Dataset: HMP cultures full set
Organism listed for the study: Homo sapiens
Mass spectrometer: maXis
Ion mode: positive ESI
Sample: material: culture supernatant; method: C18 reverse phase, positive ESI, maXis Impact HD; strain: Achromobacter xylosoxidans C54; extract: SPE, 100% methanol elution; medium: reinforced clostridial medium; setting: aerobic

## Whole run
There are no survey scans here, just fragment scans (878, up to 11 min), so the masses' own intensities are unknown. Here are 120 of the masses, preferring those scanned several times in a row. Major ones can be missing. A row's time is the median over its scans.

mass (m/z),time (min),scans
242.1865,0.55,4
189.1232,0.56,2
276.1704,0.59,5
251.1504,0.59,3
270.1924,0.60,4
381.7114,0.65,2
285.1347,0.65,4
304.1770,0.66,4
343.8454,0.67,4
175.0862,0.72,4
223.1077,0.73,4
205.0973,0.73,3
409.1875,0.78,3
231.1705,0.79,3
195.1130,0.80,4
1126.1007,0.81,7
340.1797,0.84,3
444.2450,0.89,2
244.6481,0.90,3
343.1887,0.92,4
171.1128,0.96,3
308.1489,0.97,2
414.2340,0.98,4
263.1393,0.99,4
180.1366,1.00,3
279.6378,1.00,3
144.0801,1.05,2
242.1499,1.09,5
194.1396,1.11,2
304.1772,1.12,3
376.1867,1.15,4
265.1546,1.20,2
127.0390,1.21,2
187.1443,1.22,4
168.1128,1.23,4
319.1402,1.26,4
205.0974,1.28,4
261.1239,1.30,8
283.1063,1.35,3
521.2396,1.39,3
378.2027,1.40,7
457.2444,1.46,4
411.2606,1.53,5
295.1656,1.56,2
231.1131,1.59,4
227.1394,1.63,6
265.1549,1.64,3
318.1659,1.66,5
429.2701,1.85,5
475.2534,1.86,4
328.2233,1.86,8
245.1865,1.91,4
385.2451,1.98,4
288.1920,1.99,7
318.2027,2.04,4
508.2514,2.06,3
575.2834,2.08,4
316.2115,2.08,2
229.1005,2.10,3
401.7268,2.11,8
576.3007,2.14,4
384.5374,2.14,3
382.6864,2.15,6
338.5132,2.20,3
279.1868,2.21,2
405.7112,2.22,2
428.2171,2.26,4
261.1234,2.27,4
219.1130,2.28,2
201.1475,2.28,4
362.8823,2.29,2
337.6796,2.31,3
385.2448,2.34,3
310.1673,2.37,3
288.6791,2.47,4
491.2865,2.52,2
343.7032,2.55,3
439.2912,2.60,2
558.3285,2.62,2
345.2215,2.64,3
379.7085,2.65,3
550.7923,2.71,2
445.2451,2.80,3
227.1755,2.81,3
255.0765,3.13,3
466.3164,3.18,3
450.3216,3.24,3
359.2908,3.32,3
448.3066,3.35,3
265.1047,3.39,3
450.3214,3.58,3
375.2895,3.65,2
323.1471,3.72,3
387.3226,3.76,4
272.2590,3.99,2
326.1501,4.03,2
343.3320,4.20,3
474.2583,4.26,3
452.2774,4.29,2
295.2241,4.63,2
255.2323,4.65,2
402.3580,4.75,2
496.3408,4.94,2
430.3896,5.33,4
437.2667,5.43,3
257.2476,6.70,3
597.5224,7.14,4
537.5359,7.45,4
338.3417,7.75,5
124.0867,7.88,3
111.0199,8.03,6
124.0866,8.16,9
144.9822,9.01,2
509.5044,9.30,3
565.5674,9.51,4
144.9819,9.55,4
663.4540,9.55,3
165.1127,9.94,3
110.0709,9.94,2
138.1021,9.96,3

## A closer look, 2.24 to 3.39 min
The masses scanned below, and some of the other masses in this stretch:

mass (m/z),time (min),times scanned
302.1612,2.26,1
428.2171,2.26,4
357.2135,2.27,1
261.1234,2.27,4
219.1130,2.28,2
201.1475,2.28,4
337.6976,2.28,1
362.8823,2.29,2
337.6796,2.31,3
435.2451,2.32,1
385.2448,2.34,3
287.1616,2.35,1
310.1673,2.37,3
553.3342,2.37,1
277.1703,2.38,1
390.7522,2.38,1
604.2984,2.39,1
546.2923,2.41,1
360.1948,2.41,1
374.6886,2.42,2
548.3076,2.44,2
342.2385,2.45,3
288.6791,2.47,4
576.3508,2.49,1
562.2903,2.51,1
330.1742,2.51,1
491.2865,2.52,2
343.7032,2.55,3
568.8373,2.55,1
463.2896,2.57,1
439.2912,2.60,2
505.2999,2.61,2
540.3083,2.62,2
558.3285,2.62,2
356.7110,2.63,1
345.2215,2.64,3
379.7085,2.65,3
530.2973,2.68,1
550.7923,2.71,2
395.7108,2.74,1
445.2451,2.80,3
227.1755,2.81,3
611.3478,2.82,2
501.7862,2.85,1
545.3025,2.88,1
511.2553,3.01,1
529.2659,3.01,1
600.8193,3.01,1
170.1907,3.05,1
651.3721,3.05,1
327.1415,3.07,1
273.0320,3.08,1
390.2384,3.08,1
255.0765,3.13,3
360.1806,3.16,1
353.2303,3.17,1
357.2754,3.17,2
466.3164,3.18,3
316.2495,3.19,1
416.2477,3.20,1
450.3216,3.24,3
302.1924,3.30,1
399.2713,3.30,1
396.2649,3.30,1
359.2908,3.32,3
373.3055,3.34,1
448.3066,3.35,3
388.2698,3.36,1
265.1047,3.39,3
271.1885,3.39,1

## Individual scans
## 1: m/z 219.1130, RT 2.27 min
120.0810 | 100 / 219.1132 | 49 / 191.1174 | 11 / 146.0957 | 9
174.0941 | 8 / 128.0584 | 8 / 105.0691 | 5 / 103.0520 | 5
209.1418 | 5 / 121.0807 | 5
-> Ion C12H15N2O2+, likely [M+H]+ of C12H14N2O2; structure open. Estimated probability 0.97. Class: Carboxylic acids and derivatives.
Peak assignments: 219.1132 precursor | 191.1174 C11H15N2O+ (loss of CO) | 146.0957 C10H12N+ (loss of C2H3NO2) | 120.0810 C8H10N+ (loss of C4H5NO2) | 105.0691 C8H9+
Chance of each structure for C12H14N2O2 [M+H]+: 45% Cyclo(L-Phe-Ala), CC1NC(=O)C(Cc2ccccc2)NC1=O | 55% something else

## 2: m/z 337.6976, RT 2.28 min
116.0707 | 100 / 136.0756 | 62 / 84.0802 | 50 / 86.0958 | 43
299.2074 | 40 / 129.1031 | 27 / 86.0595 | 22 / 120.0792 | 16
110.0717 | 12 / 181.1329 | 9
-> Fragments with one fitting formula: 129.1031 C6H13N2O+, 116.0707 C5H10NO2+, 86.0958 C5H12N+, 86.0595 C4H8NO+, 84.0802 C5H10N+. Commonly read as 86.0958 (leucine or isoleucine immonium), 84.0802 (lysine or pipecolate immonium), though other structures fit.

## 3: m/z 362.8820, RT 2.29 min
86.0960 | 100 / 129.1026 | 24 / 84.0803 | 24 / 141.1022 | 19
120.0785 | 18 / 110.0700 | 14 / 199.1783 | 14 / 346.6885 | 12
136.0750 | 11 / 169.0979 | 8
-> Fragments with one fitting formula: 86.0960 C5H12N+, 84.0803 C5H10N+. Commonly read as 86.0960 (leucine or isoleucine immonium), 84.0803 (lysine or pipecolate immonium), though other structures fit.

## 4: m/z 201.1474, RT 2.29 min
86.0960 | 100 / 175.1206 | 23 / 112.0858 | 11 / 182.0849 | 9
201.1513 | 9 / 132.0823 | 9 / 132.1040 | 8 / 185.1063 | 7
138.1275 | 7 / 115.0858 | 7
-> Fragments with one fitting formula: 138.1275 C9H16N+.

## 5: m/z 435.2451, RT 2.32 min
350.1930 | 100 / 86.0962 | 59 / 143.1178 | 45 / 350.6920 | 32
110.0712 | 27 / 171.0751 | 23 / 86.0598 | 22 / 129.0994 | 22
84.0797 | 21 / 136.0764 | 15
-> Fragments with one fitting formula: 136.0764 C8H10NO+, 86.0962 C5H12N+, 86.0598 C4H8NO+, 84.0797 C5H10N+. Commonly read as 86.0962 (leucine or isoleucine immonium), 84.0797 (lysine or pipecolate immonium), though other structures fit.

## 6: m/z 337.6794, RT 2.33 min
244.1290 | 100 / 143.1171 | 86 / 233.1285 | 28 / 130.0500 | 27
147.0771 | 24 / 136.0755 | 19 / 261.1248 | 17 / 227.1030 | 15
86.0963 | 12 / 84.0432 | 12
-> Fragments with one fitting formula: 130.0500 C5H8NO3+, 86.0963 C5H12N+.

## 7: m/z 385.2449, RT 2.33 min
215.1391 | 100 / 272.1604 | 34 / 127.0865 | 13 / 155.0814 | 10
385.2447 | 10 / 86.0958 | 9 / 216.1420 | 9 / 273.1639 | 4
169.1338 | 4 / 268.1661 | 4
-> Ion C18H33N4O5+, likely [M+H]+ of C18H32N4O5; structure open. Estimated probability 0.99. Class: Polypeptides.
Peak assignments: 385.2447 precursor | 272.1604 C12H22N3O4+ | 215.1391 C10H19N2O3+ | 169.1338 C9H17N2O+ | 155.0814 C7H11N2O2+ | 127.0865 C6H11N2O+ | 86.0958 C5H12N+
Chance of each structure for C18H32N4O5 [M+H]+: 11% CCC(C)C(N)C(=O)NCC(=O)N1CCCC1C(=O)NC(C(=O)O)C(C)C (in silico) | 11% CC(C)CC(N)C(=O)NCC(=O)N1CCCC1C(=O)NC(C(=O)O)C(C)C (in silico) | 78% something else

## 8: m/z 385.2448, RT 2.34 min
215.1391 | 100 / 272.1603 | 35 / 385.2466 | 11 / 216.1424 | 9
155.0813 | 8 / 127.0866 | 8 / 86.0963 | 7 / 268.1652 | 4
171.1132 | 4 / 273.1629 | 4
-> Ion C18H33N4O5+, likely [M+H]+ of C18H32N4O5; structure open. Estimated probability 0.99.
Peak assignments: 385.2466 precursor | 272.1603 C12H22N3O4+ | 215.1391 C10H19N2O3+ | 155.0813 C7H11N2O2+ | 127.0866 C6H11N2O+ | 86.0963 C5H12N+
Chance of each structure for C18H32N4O5 [M+H]+: 11% CCC(C)C(N)C(=O)NCC(=O)N1CCCC1C(=O)NC(C(=O)O)C(C)C (in silico) | 11% CC(C)CC(N)C(=O)NCC(=O)N1CCCC1C(=O)NC(C(=O)O)C(C)C (in silico) | 78% something else

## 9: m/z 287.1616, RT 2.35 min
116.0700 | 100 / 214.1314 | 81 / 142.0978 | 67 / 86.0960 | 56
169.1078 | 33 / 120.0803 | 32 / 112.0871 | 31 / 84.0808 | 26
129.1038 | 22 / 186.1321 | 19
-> Neutral losses: C8H13NO5 to 84.0808. Fragments with one fitting formula: 120.0803 C8H10N+, 116.0700 C5H10NO2+, 86.0960 C5H12N+, 84.0808 C5H10N+. Commonly read as 120.0803 (phenylalanine immonium), 86.0960 (leucine or isoleucine immonium), 84.0808 (lysine or pipecolate immonium), though other structures fit.

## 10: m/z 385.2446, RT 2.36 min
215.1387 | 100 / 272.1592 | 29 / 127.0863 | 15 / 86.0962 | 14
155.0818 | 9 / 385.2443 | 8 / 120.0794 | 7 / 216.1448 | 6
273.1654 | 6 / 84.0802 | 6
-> Ion C18H33N4O5+, likely [M+H]+ of C18H32N4O5; structure open. Estimated probability 0.96. Class: Polypeptides.
Peak assignments: 385.2443 precursor | 272.1592 C12H22N3O4+ | 215.1387 C10H19N2O3+ | 155.0818 C7H11N2O2+ | 127.0863 C6H11N2O+ | 86.0962 C5H12N+ | 84.0802 C5H10N+
Chance of each structure for C18H32N4O5 [M+H]+: 11% CCC(C)C(N)C(=O)NCC(=O)N1CCCC1C(=O)NC(C(=O)O)C(C)C (in silico) | 11% CC(C)CC(N)C(=O)NCC(=O)N1CCCC1C(=O)NC(C(=O)O)C(C)C (in silico) | 78% something else

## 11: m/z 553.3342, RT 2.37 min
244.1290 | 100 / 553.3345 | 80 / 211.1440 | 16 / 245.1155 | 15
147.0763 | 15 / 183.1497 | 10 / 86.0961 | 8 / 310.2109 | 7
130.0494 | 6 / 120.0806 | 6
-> [M+H]+ of C26H44N6O7; a weak lead is CC(C)CC(N)C(=O)N1CCCC1C(=O)NC(C(=O)N1CCCC1C(=O)NC(CCC(N)=O)C(=O)O)C(C)C or something close to it. Estimated probability 0.58.
Peak assignments: 553.3345 precursor | 310.2109 C16H28N3O3+ | 244.1290 C10H18N3O4+ | 211.1440 C11H19N2O2+ | 183.1497 C10H19N2O+ | 147.0763 C5H11N2O3+ | 130.0494 C5H8NO3+ | 120.0806 C8H10N+ | 86.0961 C5H12N+

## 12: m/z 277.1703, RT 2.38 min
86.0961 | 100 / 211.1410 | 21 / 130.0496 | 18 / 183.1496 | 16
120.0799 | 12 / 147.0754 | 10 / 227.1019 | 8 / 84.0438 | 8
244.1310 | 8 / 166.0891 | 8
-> Fragments with one fitting formula: 86.0961 C5H12N+, 84.0438 C4H6NO+. Commonly read as 86.0961 (leucine or isoleucine immonium), though other structures fit. Ranked ion formulas (unconfirmed): C19H21N2+ 0.34.

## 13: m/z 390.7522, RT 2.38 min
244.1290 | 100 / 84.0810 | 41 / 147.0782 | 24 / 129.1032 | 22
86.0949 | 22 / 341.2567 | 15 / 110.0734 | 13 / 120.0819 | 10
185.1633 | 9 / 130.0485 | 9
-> Fragments with one fitting formula: 129.1032 C6H13N2O+, 84.0810 C5H10N+. Commonly read as 84.0810 (lysine or pipecolate immonium), though other structures fit.

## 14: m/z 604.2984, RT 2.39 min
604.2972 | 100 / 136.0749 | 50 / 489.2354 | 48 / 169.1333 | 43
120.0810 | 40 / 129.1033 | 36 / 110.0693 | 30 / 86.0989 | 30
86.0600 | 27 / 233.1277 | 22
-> [M+H]+ of C29H41N5O9; a weak lead is beta-casochemotide-1, CC(C)C(NC(=O)C1CCCN1C(=O)C(N)Cc1ccc(O)cc1)C(=O)NC(CCC(=O)O)C(=O)N1CCCC1C(=O)O or something close to it. Estimated probability 0.51. Class: Polypeptides.
Peak assignments: 604.2972 precursor | 489.2354 C24H33N4O7+ | 233.1277 C13H17N2O2+ | 169.1333 C9H17N2O+ | 136.0749 C8H10NO+ | 129.1033 C6H13N2O+ | 120.0810 C8H10N+ | 86.0600 C4H8NO+
Chance of each structure for C29H41N5O9 [M+H]+: 26% beta-casochemotide-1, CC(C)C(NC(=O)C1CCCN1C(=O)C(N)Cc1ccc(O)cc1)C(=O)NC(CCC(=O)O)C(=O)N1CCCC1C(=O)O | 74% something else

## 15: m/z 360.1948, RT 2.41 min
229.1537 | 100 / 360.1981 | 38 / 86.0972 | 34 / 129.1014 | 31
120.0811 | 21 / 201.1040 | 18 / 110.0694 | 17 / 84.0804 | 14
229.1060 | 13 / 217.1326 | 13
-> Best ion formula, uncertain: C16H30N3O4S+. Estimated probability 0.59.
Peak assignments: 360.1981 precursor | 229.1537 C11H21N2O3+ | 217.1326 C13H17N2O+ | 201.1040 C9H17N2OS+ | 129.1014 C6H13N2O+ | 120.0811 C8H10N+ | 86.0972 C5H12N+ | 84.0804 C5H10N+
Chance of each structure for C16H29N3O4S [M+H]+: 38% Met-Pro-Ile, CCC(C)C(NC(=O)C1CCCN1C(=O)C(N)CCSC)C(=O)O | 5% Met-Pro-Leu, CSCCC(N)C(=O)N1CCCC1C(=O)NC(CC(C)C)C(=O)O | 57% something else

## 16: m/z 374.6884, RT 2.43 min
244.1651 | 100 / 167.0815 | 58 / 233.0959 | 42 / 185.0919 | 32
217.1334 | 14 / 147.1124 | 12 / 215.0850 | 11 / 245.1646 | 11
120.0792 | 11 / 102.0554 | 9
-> Fragments with one fitting formula: 102.0554 C4H8NO2+.

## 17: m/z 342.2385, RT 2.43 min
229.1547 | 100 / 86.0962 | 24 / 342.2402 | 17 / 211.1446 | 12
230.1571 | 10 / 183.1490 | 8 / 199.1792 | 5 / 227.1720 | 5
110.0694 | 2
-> [M+H]+ of C17H31N3O4: diprotin A, CCC(C)C(N)C(=O)N1CCCC1C(=O)NC(C(=O)O)C(C)CC, or an isomer much like it. Estimated probability 0.94.
Peak assignments: 342.2402 precursor | 229.1547 C11H21N2O3+ | 211.1446 C11H19N2O2+ | 199.1792 C11H23N2O+ | 183.1490 C10H19N2O+ | 86.0962 C5H12N+
Chance of each structure for C17H31N3O4 [M+H]+: 33% diprotin A, CCC(C)C(N)C(=O)N1CCCC1C(=O)NC(C(=O)O)C(C)CC | 6% Leu-Pro-Ile, CCC(C)C(NC(=O)C1CCCN1C(=O)C(N)CC(C)C)C(=O)O | 4% Ile-Pro-Leu, CCC(C)C(N)C(=O)N1CCCC1C(=O)NC(CC(C)C)C(=O)O | 3% Leu-Pro-Leu, CC(C)CC(N)C(=O)N1CCCC1C(=O)NC(CC(C)C)C(=O)O | 54% something else

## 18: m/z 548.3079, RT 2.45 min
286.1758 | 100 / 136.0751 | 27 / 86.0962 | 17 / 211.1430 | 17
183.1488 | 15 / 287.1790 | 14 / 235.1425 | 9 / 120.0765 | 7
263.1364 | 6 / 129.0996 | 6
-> Ion C27H42N5O7+, likely [M+H]+ of C27H41N5O7; structure open. Estimated probability 0.97.
Peak assignments: 286.1758 C13H24N3O4+ | 211.1430 C11H19N2O2+ | 183.1488 C10H19N2O+ | 136.0751 C8H10NO+ | 120.0765 C3H10N3O2+ | 86.0962 C5H12N+
Chance of each structure for C27H41N5O7 [M+H]+: 10% CC(C)CC(NC(=O)C1CCCN1C(=O)C(NC(=O)C(N)Cc1ccc(O)cc1)C(C)C)C(=O)NCC(=O)O (in silico) | 5% CCC(C)C(NC(=O)C1CCCN1C(=O)C(NC(=O)C(N)Cc1ccc(O)cc1)C(C)C)C(=O)NCC(=O)O (in silico) | 85% something else

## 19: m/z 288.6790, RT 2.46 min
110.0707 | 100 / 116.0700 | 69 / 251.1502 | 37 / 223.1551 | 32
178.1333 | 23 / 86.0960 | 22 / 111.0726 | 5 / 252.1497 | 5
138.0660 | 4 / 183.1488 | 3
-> Fragments with one fitting formula: 86.0960 C5H12N+. Commonly read as 86.0960 (leucine or isoleucine immonium), though other structures fit.

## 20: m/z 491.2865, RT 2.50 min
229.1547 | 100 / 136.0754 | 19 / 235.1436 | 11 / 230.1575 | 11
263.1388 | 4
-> Ion formula C25H39N4O6+; adduct and structure open. Estimated probability 0.99. Class: Carboxylic acids and derivatives.
Peak assignments: 235.1436 C13H19N2O2+ | 229.1547 C11H21N2O3+ | 136.0754 C8H10NO+

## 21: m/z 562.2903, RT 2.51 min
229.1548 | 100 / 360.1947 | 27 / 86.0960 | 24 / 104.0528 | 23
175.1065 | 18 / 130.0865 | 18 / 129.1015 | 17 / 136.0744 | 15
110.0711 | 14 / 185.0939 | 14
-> Ion C24H44N5O8S+, likely [M+H]+ of C24H43N5O8S; structure open. Estimated probability 0.91.
Peak assignments: 360.1947 C16H30N3O4S+ | 229.1548 C11H21N2O3+ | 185.0939 C11H11N3+• | 130.0865 C6H12NO2+ | 129.1015 C6H13N2O+ | 110.0711 C5H8N3+ | 104.0528 C4H10NS+ | 86.0960 C5H12N+

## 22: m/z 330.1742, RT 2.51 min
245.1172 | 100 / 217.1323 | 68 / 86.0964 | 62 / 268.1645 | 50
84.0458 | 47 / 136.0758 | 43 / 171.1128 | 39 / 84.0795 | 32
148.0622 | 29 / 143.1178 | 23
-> Fragments with one fitting formula: 86.0964 C5H12N+, 84.0795 C5H10N+. Commonly read as 86.0964 (leucine or isoleucine immonium), 84.0795 (lysine or pipecolate immonium), though other structures fit.

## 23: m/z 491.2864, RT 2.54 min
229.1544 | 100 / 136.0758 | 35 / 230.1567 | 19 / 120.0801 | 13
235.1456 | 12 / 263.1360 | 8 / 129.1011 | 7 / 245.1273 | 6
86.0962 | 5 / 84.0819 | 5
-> Ion formula C25H39N4O6+; adduct and structure open. Estimated probability 0.99. Class: Carboxylic acids and derivatives.
Peak assignments: 245.1273 C14H17N2O2+ | 235.1456 C13H19N2O2+ | 229.1544 C11H21N2O3+ | 136.0758 C8H10NO+ | 129.1011 C6H13N2O+ | 120.0801 C8H10N+ | 86.0962 C5H12N+ | 84.0819 C5H10N+

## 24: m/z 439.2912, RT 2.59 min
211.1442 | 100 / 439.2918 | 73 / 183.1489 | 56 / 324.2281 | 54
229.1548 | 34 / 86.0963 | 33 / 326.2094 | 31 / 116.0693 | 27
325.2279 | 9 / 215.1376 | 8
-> Ion C22H39N4O5+, likely [M+H]+ of C22H38N4O5; structure open. Estimated probability 0.98. Class: Polypeptides.
Peak assignments: 439.2918 precursor | 325.2279 C21H29N2O+ | 324.2281 C17H30N3O3+ | 229.1548 C11H21N2O3+ | 215.1376 C10H19N2O3+ | 211.1442 C11H19N2O2+ | 183.1489 C10H19N2O+ | 86.0963 C5H12N+
Chance of each structure for C22H38N4O5 [M+H]+: 7% CC(C)CC(N)C(=O)N1CCCC1C(=O)NC(CC(C)C)C(=O)N1CCCC1C(=O)O (in silico) | 4% CCC(C)C(N)C(=O)N1CCCC1C(=O)NC(CC(C)C)C(=O)N1CCCC1C(=O)O (in silico) | 3% CCC(C)C(NC(=O)C1CCCN1C(=O)C(N)CC(C)C)C(=O)N1CCCC1C(=O)O (in silico) | 86% something else

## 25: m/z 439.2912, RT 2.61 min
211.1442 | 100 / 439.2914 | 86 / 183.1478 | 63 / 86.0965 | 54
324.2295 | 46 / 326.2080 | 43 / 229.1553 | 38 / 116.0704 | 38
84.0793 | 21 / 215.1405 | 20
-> Ion C22H39N4O5+, likely [M+H]+ of C22H38N4O5; structure open. Estimated probability 0.94. Class: Polypeptides.
Peak assignments: 439.2914 precursor | 326.2080 C16H28N3O4+ | 229.1553 C11H21N2O3+ | 215.1405 C13H17N3+• | 211.1442 C11H19N2O2+ | 183.1478 C10H19N2O+ | 116.0704 C5H10NO2+ | 86.0965 C5H12N+

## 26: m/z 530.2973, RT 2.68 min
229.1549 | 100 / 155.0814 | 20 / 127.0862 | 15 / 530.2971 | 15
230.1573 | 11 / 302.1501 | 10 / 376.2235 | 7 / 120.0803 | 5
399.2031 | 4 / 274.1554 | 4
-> Ion C27H40N5O6+, likely [M+H]+ of C27H39N5O6; structure open. Estimated probability 0.98. Class: Polypeptides.
Peak assignments: 530.2971 precursor | 376.2235 C20H30N3O4+ | 302.1501 C16H20N3O3+ | 229.1549 C11H21N2O3+ | 155.0814 C7H11N2O2+ | 127.0862 C6H11N2O+ | 120.0803 C8H10N+
Chance of each structure for C27H39N5O6 [M+H]+: 49% CCC(C)C(NC(=O)C1CCCN1C(=O)C(Cc1ccccc1)NC(=O)C1CCCN1C(=O)CN)C(=O)O | 21% CC(C)CC(NC(=O)C1CCCN1C(=O)C(Cc1ccccc1)NC(=O)C1CCCN1C(=O)CN)C(=O)O | 30% something else

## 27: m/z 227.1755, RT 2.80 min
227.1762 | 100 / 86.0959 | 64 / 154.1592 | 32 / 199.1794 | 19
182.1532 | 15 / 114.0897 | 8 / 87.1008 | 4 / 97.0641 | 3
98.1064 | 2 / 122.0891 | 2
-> Ion C12H23N2O2+, likely [M+H]+ of C12H22N2O2; structure open. Estimated probability 0.97. Class: Carboxylic acids and derivatives.
Peak assignments: 227.1762 precursor | 199.1794 C11H23N2O+ (loss of CO) | 182.1532 C11H20NO+ (loss of CH3NO) | 154.1592 C10H20N+ (loss of C2H3NO2) | 97.0641 C6H9O+ | 86.0959 C5H12N+
Chance of each structure for C12H22N2O2 [M+H]+: 51% Cyclo(L-leucyl-leucyl), CC(C)CC1NC(=O)C(CC(C)C)NC1=O | 4% Cyclo-(Leu-Ile), CCC(C)C1N=C(O)C(CC(C)C)N=C1O | 45% something else

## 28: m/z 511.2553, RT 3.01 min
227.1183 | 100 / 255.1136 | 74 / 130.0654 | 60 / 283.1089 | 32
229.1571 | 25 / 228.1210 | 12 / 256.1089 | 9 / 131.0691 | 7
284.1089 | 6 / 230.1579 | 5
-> Ion C27H35N4O6+, likely [M+H]+ of C27H34N4O6; structure open. Estimated probability 0.92.
Peak assignments: 283.1089 C16H15N2O3+ | 255.1136 C15H15N2O2+ | 227.1183 C14H15N2O+ | 130.0654 C9H8N+

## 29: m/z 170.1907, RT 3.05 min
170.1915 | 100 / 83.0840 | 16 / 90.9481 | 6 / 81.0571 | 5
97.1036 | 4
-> Best ion formula, uncertain: C11H24N+. Possibly formed in the source.

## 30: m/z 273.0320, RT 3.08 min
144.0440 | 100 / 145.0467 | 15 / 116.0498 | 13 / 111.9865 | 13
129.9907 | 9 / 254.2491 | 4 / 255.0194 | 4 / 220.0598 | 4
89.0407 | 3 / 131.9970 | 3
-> Ion C13H9N2O3S+, likely [M+H]+ of C13H8N2O3S; structure open. This scan alone may not settle the call. Estimated probability 0.79.
Peak assignments: 144.0440 C9H6NO+ | 116.0498 C8H6N+
Chance of each structure for C13H8N2O3S [M+H]+: 27% Indolokine A5, O=C(O)c1csc(C(=O)c2c[nH]c3ccccc23)n1 | 13% 1H-indole-3-carbonyl 1,3-thiazole-4-carboxylate, O=C(OC(=O)c1c[nH]c2ccccc12)c1cscn1 | 60% something else

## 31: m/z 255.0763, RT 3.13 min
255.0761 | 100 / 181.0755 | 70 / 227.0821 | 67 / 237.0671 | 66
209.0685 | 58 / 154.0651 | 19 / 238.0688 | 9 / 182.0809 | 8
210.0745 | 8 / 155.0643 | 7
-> Ion C14H11N2O3+, likely [M+H]+ of C14H10N2O3; structure open. Estimated probability 0.96.
Peak assignments: 255.0761 precursor | 237.0671 C14H9N2O2+ (loss of H2O) | 227.0821 C13H11N2O2+ (loss of CO) | 181.0755 C12H9N2+ (loss of C2H2O3) | 154.0651 C11H8N+
Chance of each structure for C14H10N2O3 [M+H]+: 15% 9H-Pyrido(3,4-b)indole-3-carboxylic acid, 1-acetyl-, CC(=O)c1nc(C(=O)O)cc2c1[nH]c1ccccc12 | 10% O=C(O)c1cc2c([nH]c3ccccc32)c(C=CO)n1 (in silico) | 75% something else

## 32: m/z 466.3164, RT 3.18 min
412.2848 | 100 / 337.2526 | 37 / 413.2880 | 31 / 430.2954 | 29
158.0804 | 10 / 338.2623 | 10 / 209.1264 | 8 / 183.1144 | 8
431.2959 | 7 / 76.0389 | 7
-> C26H43NO6, [M+H]+: glycocholic acid or an isomer (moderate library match). CC(CCC(=O)NCC(=O)O)C1CCC2C3C(O)CC4CC(O)CCC4(C)C3CC(O)C12C. Belongs to Lipids and lipid-like molecules > Steroids and steroid derivatives.
Peak assignments: 430.2954 C26H40NO4+ (loss of 2 H2O) | 412.2848 C26H38NO3+ (loss of 3 H2O) | 337.2526 C24H33O+ | 158.0804 C7H12NO3+

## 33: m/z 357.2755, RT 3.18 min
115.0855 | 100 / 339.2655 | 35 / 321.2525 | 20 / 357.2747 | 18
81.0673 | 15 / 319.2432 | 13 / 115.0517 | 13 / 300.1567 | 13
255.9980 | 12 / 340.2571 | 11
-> Ion formula C19H37N2O4+; adduct and structure open. Estimated probability 0.94.
Peak assignments: 357.2747 precursor | 339.2655 C19H35N2O3+ (loss of H2O) | 321.2525 C19H33N2O2+ (loss of 2 H2O) | 115.0855 C5H11N2O+

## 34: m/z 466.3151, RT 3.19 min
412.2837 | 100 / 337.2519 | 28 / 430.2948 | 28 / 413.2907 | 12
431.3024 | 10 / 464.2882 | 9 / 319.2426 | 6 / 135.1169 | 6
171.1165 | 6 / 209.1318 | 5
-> [M+H]+ of C26H43NO6. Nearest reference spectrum glycocholic acid, C12(C)C(O)CC3C(C(O)CC4CC(O)CCC43C)C1CCC2C(C)CCC(=O)NCC(=O)O; the fit is partial, so an isomer is as likely. Class: Lipids and lipid-like molecules > Steroids and steroid derivatives.
Peak assignments: 430.2948 C26H40NO4+ (loss of 2 H2O) | 413.2907 C23H41O6+ (loss of C3H3N) | 412.2837 C26H38NO3+ (loss of 3 H2O) | 337.2519 C24H33O+ | 319.2426 C24H31+ | 209.1318 C16H17+ | 171.1165 C13H15+

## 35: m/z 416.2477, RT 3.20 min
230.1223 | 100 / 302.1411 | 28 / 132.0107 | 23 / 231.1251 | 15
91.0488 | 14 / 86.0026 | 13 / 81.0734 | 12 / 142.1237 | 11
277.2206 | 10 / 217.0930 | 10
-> Fragments with one fitting formula: 142.1237 C8H16NO+.

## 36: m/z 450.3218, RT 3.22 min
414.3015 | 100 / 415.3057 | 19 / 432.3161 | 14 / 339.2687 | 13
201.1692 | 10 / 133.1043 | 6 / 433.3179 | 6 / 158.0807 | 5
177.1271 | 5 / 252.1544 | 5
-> [M+H]+ of C26H43NO5: Glycoursodeoxycholic acid, CC(CCC(=O)NCC(=O)O)C1CCC2C3C(O)CC4CC(O)CCC4(C)C3CCC12C, or an isomer much like it. Estimated probability 0.93.
Peak assignments: 414.3015 C26H40NO3+ (loss of 2 H2O) | 339.2687 C24H35O+ | 177.1271 C12H17O+ | 158.0807 C7H12NO3+

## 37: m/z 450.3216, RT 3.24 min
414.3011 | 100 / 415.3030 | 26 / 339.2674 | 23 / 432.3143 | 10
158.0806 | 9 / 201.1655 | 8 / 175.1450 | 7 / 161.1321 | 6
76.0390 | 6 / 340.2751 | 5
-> [M+H]+ of C26H43NO5. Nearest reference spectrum Glycoursodeoxycholic acid, CC(CCC(=O)NCC(=O)O)C1CCC2C3C(O)CC4CC(O)CCC4(C)C3CCC12C; the fit is partial, so an isomer is as likely. Could also be glycodeoxycholic acid (CC(CCC(=O)NCC(=O)O)C1CCC2C3CCC4CC(O)CCC4(C)C3CC(O)C12C).
Peak assignments: 414.3011 C26H40NO3+ (loss of 2 H2O) | 339.2674 C24H35O+ | 161.1321 C12H17+ | 158.0806 C7H12NO3+

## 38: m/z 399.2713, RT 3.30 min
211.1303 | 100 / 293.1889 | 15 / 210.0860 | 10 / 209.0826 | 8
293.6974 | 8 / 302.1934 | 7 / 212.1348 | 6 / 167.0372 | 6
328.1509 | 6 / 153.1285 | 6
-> Best ion formula, uncertain: C20H40NaO6+. Estimated probability 0.59.
Peak assignments: 211.1303 C10H20NaO3+

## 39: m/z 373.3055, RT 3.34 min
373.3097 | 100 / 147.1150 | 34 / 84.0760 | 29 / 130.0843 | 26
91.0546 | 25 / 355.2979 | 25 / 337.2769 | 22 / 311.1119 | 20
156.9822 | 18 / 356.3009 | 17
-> Fragments with one fitting formula: 91.0546 C7H7+. Commonly read as 91.0546 (benzyl or tropylium), though other structures fit.

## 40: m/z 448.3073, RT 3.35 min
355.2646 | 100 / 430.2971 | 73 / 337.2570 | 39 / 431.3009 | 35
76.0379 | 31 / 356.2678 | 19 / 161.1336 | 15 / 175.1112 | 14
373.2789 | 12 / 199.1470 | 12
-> Ion C26H42NO5+, likely [M+H]+ of C26H41NO5; structure open. Estimated probability 0.92. Class: Steroids and steroid derivatives.
Peak assignments: 430.2971 C26H40NO4+ (loss of H2O) | 355.2646 C24H35O2+ (loss of C2H7NO3) | 199.1470 C15H19+ | 175.1112 C12H15O+
Chance of each structure for C26H41NO5 [M+H]+: 13% 7-oxo-glycolithocholate, CC(CCC(=O)NCC(=O)O)C1CCC2C3C(=O)CC4CC(O)CCC4(C)C3CCC12C | 4% CC(CCC(=O)NCC(=O)O)C1CCC2C3CC(=O)C4CC(O)CCC4(C)C3CCC12C (in silico) | 83% something else

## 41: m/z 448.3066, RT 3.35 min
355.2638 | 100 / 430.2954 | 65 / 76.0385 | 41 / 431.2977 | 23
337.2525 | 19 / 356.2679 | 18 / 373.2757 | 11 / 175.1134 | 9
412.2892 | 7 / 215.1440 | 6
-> Ion C26H42NO5+, likely [M+H]+ of C26H41NO5; structure open. Estimated probability 0.95. Class: Steroids and steroid derivatives.
Peak assignments: 430.2954 C26H40NO4+ (loss of H2O) | 373.2757 C24H37O3+ (loss of C2H5NO2) | 355.2638 C24H35O2+ (loss of C2H7NO3) | 337.2525 C24H33O+ | 215.1440 C15H19O+ | 76.0385 C2H6NO2+
Chance of each structure for C26H41NO5 [M+H]+: 13% 7-oxo-glycolithocholate, CC(CCC(=O)NCC(=O)O)C1CCC2C3C(=O)CC4CC(O)CCC4(C)C3CCC12C | 4% CC(CCC(=O)NCC(=O)O)C1CCC2C3CC(=O)C4CC(O)CCC4(C)C3CCC12C (in silico) | 83% something else

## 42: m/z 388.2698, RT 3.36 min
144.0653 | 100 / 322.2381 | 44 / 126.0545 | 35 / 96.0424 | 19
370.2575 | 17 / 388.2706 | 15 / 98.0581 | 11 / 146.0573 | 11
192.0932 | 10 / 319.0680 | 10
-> Best ion formula, uncertain: C20H38NO6+. Estimated probability 0.84.
Peak assignments: 388.2706 precursor | 370.2575 C20H36NO5+ (loss of H2O) | 322.2381 C19H32NO3+ | 144.0653 C6H10NO3+ | 126.0545 C6H8NO2+

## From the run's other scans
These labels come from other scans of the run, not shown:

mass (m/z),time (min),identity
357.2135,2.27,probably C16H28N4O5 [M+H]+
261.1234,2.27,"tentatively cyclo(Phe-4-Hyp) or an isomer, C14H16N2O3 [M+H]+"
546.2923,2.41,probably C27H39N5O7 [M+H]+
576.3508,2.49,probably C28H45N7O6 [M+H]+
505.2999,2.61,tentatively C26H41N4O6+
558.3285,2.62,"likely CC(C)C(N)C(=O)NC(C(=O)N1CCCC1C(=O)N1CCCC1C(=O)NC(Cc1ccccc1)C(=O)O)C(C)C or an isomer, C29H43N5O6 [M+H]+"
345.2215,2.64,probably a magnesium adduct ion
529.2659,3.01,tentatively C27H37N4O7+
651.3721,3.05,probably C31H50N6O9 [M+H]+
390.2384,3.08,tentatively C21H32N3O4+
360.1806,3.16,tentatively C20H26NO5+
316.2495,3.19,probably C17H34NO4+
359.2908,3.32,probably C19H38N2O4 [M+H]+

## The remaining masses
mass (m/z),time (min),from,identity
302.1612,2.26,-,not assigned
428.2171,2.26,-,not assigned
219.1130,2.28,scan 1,probably C12H14N2O2 [M+H]+
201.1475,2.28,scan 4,not assigned
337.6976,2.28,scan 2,not assigned
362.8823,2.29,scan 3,not assigned
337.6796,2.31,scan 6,not assigned
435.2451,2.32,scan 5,not assigned
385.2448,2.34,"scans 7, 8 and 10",probably C18H32N4O5 [M+H]+
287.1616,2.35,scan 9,not assigned
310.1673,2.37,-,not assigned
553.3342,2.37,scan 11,"tentatively CC(C)CC(N)C(=O)N1CCCC1C(=O)NC(C(=O)N1CCCC1C(=O)NC(CCC(N)=O)C(=O)O)C(C)C or an isomer, C26H44N6O7 [M+H]+"
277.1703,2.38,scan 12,not assigned
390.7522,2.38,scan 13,not assigned
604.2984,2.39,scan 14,"tentatively beta-casochemotide-1 or an isomer, C29H41N5O9 [M+H]+"
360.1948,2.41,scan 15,tentatively C16H30N3O4S+
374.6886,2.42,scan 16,not assigned
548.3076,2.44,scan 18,probably C27H41N5O7 [M+H]+
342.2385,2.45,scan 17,"diprotin A or an isomer, C17H31N3O4 [M+H]+"
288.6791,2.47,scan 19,not assigned
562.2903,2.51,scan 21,probably C24H43N5O8S [M+H]+
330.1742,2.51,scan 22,not assigned
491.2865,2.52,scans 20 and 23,C25H39N4O6+
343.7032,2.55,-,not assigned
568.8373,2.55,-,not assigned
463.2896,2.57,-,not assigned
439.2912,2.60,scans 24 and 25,probably C22H38N4O5 [M+H]+
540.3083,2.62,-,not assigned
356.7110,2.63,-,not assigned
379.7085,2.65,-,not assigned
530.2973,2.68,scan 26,probably C27H39N5O6 [M+H]+
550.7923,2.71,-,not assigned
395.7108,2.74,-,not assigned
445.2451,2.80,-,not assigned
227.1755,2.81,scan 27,probably C12H22N2O2 [M+H]+
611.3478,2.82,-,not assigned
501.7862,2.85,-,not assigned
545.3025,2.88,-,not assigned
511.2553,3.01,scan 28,probably C27H34N4O6 [M+H]+
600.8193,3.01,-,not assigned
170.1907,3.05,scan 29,tentatively C11H24N+
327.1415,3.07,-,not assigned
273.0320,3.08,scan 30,probably C13H8N2O3S [M+H]+
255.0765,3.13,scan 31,probably C14H10N2O3 [M+H]+
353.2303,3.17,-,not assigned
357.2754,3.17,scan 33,C19H37N2O4+
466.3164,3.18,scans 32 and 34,"tentatively glycocholic acid or an isomer, C26H43NO6 [M+H]+"
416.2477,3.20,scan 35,not assigned
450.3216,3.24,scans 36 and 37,"Glycoursodeoxycholic acid or an isomer, C26H43NO5 [M+H]+"
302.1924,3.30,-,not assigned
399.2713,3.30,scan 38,tentatively C20H40NaO6+
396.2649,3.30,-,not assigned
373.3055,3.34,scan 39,not assigned
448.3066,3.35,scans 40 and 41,probably C26H41NO5 [M+H]+
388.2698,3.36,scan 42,tentatively C20H38NO6+
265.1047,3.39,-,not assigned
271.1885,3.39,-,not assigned